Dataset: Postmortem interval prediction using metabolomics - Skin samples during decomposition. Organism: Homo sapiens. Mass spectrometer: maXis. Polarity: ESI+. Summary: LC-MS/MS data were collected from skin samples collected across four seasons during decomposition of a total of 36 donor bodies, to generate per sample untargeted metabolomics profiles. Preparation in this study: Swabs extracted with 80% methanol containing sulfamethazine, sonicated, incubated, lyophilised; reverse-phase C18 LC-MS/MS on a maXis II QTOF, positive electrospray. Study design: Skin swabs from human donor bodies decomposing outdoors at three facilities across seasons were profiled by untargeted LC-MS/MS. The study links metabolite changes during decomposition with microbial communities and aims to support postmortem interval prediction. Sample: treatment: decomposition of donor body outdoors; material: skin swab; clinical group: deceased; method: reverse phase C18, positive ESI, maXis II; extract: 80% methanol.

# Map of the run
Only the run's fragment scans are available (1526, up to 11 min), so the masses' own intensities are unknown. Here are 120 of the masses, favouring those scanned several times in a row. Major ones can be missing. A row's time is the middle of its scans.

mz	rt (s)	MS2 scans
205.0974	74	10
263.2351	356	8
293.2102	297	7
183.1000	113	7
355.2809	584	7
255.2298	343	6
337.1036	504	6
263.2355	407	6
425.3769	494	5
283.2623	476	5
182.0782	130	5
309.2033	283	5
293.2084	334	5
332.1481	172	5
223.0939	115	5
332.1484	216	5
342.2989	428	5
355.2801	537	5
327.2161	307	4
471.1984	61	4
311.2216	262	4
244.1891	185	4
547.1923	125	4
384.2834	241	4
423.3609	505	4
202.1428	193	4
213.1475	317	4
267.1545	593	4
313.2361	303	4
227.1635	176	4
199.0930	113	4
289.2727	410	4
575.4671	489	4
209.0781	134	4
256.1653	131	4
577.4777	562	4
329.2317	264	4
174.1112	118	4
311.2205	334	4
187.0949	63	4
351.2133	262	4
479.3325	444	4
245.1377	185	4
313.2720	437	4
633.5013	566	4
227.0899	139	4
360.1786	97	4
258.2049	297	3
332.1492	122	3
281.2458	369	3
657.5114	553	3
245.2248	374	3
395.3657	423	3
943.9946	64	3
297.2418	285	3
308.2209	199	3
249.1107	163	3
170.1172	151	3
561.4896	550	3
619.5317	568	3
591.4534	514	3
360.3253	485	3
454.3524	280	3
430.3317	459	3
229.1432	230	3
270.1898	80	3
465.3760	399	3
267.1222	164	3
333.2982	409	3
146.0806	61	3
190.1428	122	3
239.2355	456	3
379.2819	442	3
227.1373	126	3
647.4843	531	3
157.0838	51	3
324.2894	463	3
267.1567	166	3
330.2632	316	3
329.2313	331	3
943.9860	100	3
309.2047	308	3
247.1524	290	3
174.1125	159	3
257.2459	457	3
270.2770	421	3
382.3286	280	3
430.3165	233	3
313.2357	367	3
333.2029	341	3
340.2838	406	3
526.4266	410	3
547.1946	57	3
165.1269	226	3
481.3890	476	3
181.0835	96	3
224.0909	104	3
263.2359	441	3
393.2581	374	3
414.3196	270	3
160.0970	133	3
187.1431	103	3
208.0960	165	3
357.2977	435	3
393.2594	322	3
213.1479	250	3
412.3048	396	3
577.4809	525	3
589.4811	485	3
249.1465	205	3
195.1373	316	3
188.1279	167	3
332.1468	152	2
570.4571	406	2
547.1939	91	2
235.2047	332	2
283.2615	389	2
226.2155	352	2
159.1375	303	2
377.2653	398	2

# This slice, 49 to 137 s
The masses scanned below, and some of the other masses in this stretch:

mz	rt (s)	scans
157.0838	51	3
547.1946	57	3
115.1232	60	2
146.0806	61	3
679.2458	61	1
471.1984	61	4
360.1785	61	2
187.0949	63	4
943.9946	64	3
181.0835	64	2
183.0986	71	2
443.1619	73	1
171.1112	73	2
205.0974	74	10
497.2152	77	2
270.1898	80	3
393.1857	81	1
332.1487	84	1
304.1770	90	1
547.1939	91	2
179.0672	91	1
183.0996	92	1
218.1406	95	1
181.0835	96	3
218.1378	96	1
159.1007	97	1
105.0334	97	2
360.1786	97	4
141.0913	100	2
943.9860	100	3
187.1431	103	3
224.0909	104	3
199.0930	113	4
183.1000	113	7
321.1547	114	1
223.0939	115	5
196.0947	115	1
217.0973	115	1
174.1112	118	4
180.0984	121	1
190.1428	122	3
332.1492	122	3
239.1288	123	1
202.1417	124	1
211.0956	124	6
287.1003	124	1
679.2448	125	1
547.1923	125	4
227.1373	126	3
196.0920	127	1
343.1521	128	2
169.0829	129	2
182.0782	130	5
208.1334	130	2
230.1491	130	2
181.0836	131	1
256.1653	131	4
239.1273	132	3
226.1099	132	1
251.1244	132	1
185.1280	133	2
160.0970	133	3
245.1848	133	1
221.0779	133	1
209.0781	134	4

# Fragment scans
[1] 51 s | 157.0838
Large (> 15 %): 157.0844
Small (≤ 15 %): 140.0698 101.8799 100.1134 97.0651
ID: Tentative composition C8H13O3+. This scan alone may not settle the call.
Candidates for C8H12O3 [M+H]+, with the chance of each: 2,2-dimethyl-3-oxocyclopentane-1-carboxylic acid, CC1(C)C(=O)CCC1C(=O)O 0.16; 5-propyl-4H-pyran-3,4-diol, CCCC1=COC=C(O)C1O 0.04; not listed 0.80
Assigned peaks: 157.0844 = precursor; 97.0651 = C6H9O+ (loss of C2H4O2)

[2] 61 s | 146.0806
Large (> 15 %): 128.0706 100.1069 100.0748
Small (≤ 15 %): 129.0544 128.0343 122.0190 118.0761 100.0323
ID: Ion C6H12NO3+, likely [M+H]+ of C6H11NO3; structure open.
Assigned peaks: 129.0544 = C6H9O3+ (loss of NH3); 128.0706 = C6H10NO2+ (loss of H2O); 100.0748 = C5H10NO+ (loss of CH2O2)

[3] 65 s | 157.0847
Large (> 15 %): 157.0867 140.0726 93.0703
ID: Tentative composition C8H13O3+. This scan alone may not settle the call.
Candidates for C8H12O3 [M+H]+, with the chance of each: Terreinlactone A2, CC=CC1(O)CCOC(=O)C1 0.07; 6-hydroxy-8-methyl-2-oxabicyclo[3.2.1]octan-3-one, CC1C2CC(O)C1CC(=O)O2 0.03; 2-(2-methyl-3,4-dihydropyran-2-yl)acetic acid, CC1(CC(=O)O)CCC=CO1 0.03; not listed 0.87
Assigned peaks: 157.0867 = precursor; 93.0703 = C7H9+ (loss of CH2O2 + H2O)

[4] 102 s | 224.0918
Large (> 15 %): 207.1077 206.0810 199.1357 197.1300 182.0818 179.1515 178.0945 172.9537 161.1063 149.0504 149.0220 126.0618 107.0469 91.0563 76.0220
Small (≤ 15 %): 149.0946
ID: Losses from the precursor: H2O to 206.0810, C2H2O to 182.0818.

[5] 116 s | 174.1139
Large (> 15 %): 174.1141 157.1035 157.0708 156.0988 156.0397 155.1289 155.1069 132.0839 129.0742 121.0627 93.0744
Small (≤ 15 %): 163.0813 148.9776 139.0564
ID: Composition C8H16NO3+; not identified further. This scan alone may not settle the call. Much of the strong signal is not assigned to this ion.

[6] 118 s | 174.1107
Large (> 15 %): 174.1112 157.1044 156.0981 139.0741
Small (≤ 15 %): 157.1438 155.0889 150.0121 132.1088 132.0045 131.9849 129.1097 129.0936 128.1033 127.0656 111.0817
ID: Composition C8H16NO3+; not identified further. This scan alone may not settle the call.

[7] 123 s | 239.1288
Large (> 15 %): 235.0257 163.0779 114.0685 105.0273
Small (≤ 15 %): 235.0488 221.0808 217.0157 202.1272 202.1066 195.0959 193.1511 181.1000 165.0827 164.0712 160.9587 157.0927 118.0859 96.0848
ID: Composition C13H19O4+; not identified further. This scan alone may not settle the call. Much of the strong signal is not assigned to this ion.

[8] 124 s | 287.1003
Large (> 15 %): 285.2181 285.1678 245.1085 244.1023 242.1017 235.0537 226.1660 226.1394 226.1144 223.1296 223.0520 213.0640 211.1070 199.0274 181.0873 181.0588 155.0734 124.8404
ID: Not annotated.

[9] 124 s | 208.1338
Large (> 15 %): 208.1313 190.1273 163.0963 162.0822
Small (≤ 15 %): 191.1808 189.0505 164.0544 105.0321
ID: Tentative composition C12H18NO2+. This scan alone may not settle the call.

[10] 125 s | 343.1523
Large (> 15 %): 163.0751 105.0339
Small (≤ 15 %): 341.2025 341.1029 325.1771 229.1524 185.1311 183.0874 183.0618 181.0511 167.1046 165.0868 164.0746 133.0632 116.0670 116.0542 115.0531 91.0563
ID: [M+H]+ of C20H22O5; best candidate, uncertain: Di(propylene glycol) dibenzoate, CC(COCC(C)OC(=O)c1ccccc1)OC(=O)c1ccccc1.
Candidates for C20H22O5 [M+H]+, with the chance of each: Di(propylene glycol) dibenzoate, CC(COCC(C)OC(=O)c1ccccc1)OC(=O)c1ccccc1 0.63; 2-(2-benzoyloxypropoxy)propyl benzoate, CC(COC(=O)c1ccccc1)OCC(C)OC(=O)c1ccccc1 0.08; 3-(3-benzoyloxypropoxy)propyl benzoate, O=C(OCCCOCCCOC(=O)c1ccccc1)c1ccccc1 0.06; not listed 0.23
Assigned peaks: 163.0751 = C10H11O2+ (loss of C10H12O3); 105.0339 = C7H5O+

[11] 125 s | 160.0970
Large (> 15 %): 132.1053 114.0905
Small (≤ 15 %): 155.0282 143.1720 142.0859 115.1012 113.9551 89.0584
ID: Ion C7H14NO3+, likely [M+H]+ of C7H13NO3; structure open. This scan alone may not settle the call.
Assigned peaks: 142.0859 = C7H12NO2+ (loss of H2O); 114.0905 = C6H12NO+ (loss of CH2O2); 89.0584 = C4H9O2+ (loss of C3H5NO)

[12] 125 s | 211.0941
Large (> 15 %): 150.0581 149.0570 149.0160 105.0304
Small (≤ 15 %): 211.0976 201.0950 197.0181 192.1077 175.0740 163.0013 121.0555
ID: Composition C11H15O4+; not identified further. This scan alone may not settle the call. Much of the strong signal is not assigned to this ion.

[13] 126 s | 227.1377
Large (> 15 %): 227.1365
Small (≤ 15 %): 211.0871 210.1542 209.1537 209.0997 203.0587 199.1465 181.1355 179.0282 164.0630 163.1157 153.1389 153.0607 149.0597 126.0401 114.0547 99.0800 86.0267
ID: Losses from the precursor: C2H2O3 to 153.1389.

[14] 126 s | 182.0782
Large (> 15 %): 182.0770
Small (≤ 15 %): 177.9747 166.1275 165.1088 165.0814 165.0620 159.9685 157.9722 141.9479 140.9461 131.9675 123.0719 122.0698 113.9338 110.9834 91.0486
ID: Elutes with scan 11, and the two masses fit one molecule, C7H13NO3, as [M+H]+ there and [M+Na]+ here. The ion is then C7H13NNaO3+.

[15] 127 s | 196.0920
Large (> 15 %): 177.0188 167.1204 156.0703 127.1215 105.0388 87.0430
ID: Tentative composition C8H15NNaO3+. This ion alone may not settle the call.

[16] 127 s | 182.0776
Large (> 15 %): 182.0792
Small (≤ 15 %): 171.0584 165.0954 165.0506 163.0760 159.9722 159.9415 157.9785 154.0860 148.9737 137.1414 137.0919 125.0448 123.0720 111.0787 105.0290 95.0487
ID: Comes out with scan 11, and the two masses fit one molecule, C7H13NO3, as [M+H]+ there and [M+Na]+ here. The ion is then C7H13NNaO3+.

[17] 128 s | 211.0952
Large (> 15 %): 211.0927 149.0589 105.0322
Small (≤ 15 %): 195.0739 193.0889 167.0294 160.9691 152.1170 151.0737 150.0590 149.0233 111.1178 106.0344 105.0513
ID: Likely 2-(2-Hydroxyethoxy)ethyl benzoate, O=C(OCCOCCO)c1ccccc1 (C11H14O4, [M+H]+). Class: Benzene and substituted derivatives.
Candidates for C11H14O4 [M+H]+, with the chance of each: 2-(2-Hydroxyethoxy)ethyl benzoate, O=C(OCCOCCO)c1ccccc1 0.73; not listed 0.27
Assigned peaks: 151.0737 = C9H11O2+ (*CCOC(=O)c1ccccc1); 149.0589 = C9H9O2+ (*CCOC(=O)c1ccccc1); 149.0233 = C8H5O3+; 111.1178 = C8H15+ (loss of C3O4); 105.0322 = C7H5O+ benzoyl

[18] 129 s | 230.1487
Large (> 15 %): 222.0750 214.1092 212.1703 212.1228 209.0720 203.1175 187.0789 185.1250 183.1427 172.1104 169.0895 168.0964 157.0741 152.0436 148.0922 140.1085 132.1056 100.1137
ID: Low-mass fragments fit 100.1137 C6H14N+.

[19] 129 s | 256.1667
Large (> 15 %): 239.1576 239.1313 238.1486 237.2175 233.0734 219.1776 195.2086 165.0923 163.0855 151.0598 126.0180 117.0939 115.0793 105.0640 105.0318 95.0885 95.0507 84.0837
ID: Low-mass fragments fit 95.0507 C6H7O+.

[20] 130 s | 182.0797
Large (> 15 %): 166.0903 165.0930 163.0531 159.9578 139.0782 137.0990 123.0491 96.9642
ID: Elutes with scan 11, and together they fit one molecule, C7H13NO3, as [M+H]+ there and [M+Na]+ here. The ion is then C7H13NNaO3+.

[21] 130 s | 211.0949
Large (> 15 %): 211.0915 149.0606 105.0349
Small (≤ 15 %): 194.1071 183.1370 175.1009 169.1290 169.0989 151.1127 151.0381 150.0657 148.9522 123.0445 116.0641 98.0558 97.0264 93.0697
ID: Likely 2-(2-Hydroxyethoxy)ethyl benzoate, O=C(OCCOCCO)c1ccccc1 (C11H14O4, [M+H]+). Class: Benzene and substituted derivatives.
Candidates for C11H14O4 [M+H]+, with the chance of each: 2-(2-Hydroxyethoxy)ethyl benzoate, O=C(OCCOCCO)c1ccccc1 0.72; not listed 0.28
Assigned peaks: 151.0381 = C8H7O3+ (loss of C3H8O); 149.0606 = C9H9O2+ (*CCOC(=O)c1ccccc1); 123.0445 = C7H7O2+ (*OC(=O)c1ccccc1); 105.0349 = C7H5O+ benzoyl; 93.0697 = C7H9+ (loss of C4H6O4)

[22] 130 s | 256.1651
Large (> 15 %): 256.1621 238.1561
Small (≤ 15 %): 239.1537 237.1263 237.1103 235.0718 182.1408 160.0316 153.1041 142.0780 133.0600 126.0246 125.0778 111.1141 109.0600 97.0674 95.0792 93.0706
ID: Losses from the precursor: H2O to 238.1561. Low-mass fragments fit 153.1041 C8H13N2O+, 93.0706 C7H9+.

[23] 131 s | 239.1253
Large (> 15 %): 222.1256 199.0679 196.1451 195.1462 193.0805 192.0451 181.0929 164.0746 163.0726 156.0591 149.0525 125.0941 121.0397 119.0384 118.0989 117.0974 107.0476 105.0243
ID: Composition C13H19O4+; not identified further. This scan alone may not settle the call. Much of the strong signal is not assigned to this ion.

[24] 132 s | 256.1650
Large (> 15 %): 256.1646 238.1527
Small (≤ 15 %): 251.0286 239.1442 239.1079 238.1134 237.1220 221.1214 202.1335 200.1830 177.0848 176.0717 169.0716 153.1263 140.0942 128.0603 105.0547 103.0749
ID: Losses from the precursor: 3 H2O to 202.1335. Formula candidates: C12H22N3O3+ 0.71. If right, neutral C12H21N3O3, [M+H]+. If C12H22N3O3+: assigned product ions: 238.1527 C12H20N3O2+, 202.1335 C12H16N3+, 105.0547 C4H9O3+, 103.0749 C5H11O2+.

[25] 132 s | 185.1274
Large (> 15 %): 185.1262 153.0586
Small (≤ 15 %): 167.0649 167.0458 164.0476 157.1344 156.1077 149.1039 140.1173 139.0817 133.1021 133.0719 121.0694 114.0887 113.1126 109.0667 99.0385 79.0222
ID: Losses from the precursor: CO to 157.1344.

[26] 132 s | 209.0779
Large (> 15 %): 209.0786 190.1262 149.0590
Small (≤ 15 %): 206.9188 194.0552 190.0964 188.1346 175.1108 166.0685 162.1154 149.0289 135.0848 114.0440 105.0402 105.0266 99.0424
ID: Composition C11H13O4+; not identified further. This scan alone may not settle the call.

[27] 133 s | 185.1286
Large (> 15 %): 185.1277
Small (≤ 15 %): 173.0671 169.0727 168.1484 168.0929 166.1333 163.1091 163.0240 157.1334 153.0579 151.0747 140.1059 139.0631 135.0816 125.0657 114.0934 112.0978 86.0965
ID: Losses from the precursor: CO to 157.1334. Low-mass fragments fit 86.0965 C5H12N+. Often a marker: 86.0965 (leucine or isoleucine immonium); isomers are possible.

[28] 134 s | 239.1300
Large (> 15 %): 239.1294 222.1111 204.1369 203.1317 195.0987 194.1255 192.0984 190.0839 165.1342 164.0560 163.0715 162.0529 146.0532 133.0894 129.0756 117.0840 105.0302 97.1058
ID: Composition C13H19O4+; not identified further. This scan alone may not settle the call. Much of the strong signal is not assigned to this ion.

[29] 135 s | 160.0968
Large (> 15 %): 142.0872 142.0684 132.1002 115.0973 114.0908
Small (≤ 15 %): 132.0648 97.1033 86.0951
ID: Losses from the precursor: H2O to 142.0872, C2H4 to 132.0648, CH2O2 to 114.0908. Low-mass fragments fit 132.0648 C5H10NO3+, 86.0951 C5H12N+.

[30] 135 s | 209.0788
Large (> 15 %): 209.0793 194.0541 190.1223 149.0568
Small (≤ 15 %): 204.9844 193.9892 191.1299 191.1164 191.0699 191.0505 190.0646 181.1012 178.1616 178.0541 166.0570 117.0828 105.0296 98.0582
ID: Tentative composition C11H13O4+. This scan alone may not settle the call.

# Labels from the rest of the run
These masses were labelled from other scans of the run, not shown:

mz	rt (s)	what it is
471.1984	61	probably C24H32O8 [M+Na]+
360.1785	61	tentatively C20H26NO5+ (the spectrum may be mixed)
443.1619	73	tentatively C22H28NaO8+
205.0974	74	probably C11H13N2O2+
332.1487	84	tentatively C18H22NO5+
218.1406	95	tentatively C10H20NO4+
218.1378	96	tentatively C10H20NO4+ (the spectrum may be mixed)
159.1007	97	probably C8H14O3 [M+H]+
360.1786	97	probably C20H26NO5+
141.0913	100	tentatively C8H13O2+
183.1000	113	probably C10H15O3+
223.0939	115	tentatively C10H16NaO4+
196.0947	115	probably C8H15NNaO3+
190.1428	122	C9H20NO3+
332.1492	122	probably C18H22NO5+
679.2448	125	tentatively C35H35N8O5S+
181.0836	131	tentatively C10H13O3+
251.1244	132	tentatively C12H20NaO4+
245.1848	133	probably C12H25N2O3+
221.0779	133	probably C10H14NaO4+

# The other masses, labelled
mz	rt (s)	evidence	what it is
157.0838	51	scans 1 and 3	tentatively C8H13O3+
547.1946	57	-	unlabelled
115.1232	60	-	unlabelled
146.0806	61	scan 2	probably C6H11NO3 [M+H]+
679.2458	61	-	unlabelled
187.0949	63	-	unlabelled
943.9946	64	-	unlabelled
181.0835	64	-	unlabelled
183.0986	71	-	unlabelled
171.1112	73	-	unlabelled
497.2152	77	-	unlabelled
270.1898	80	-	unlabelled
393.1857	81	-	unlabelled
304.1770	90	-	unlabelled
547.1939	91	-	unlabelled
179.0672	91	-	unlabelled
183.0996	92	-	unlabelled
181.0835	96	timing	probably [M+Na]+ of the molecule that gives 159.1007 (C8H14O3)
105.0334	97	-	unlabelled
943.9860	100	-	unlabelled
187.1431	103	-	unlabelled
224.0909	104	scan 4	unlabelled
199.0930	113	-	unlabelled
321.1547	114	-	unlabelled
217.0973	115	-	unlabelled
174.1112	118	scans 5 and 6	probably C8H16NO3+ (the spectrum may be mixed)
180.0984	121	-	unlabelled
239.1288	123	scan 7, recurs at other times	probably C13H19O4+ (the spectrum may be mixed) (perhaps background, or a peak's tail)
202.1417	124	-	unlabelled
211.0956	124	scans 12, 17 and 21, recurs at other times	likely 2-(2-Hydroxyethoxy)ethyl benzoate, C11H14O4 [M+H]+, usually a lab contaminant (perhaps background, or a peak's tail)
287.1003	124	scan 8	unlabelled
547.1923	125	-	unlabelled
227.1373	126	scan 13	unlabelled
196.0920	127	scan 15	tentatively C8H15NNaO3+
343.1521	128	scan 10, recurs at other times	tentatively Di(propylene glycol) dibenzoate, C20H22O5 [M+H]+, usually a lab contaminant (perhaps background, or a peak's tail)
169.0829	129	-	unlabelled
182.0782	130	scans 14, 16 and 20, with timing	probably [M+Na]+ of the molecule that gives 160.0970 (C7H13NO3)
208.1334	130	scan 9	tentatively C12H18NO2+
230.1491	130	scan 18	unlabelled
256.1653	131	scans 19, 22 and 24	unlabelled
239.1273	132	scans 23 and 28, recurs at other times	probably C13H19O4+ (the spectrum may be mixed) (perhaps background, or a peak's tail)
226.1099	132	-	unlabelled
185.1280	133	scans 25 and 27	unlabelled
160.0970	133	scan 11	probably C7H13NO3 [M+H]+
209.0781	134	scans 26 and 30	probably C11H13O4+

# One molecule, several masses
- At 97 s, 2 masses probably come from one molecule, C8H14O3: 159.1007 [M+H]+ and 181.0835 [M+Na]+.
- At 133 s, 2 masses probably come from one molecule, C7H13NO3: 160.0970 [M+H]+ and 182.0782 [M+Na]+.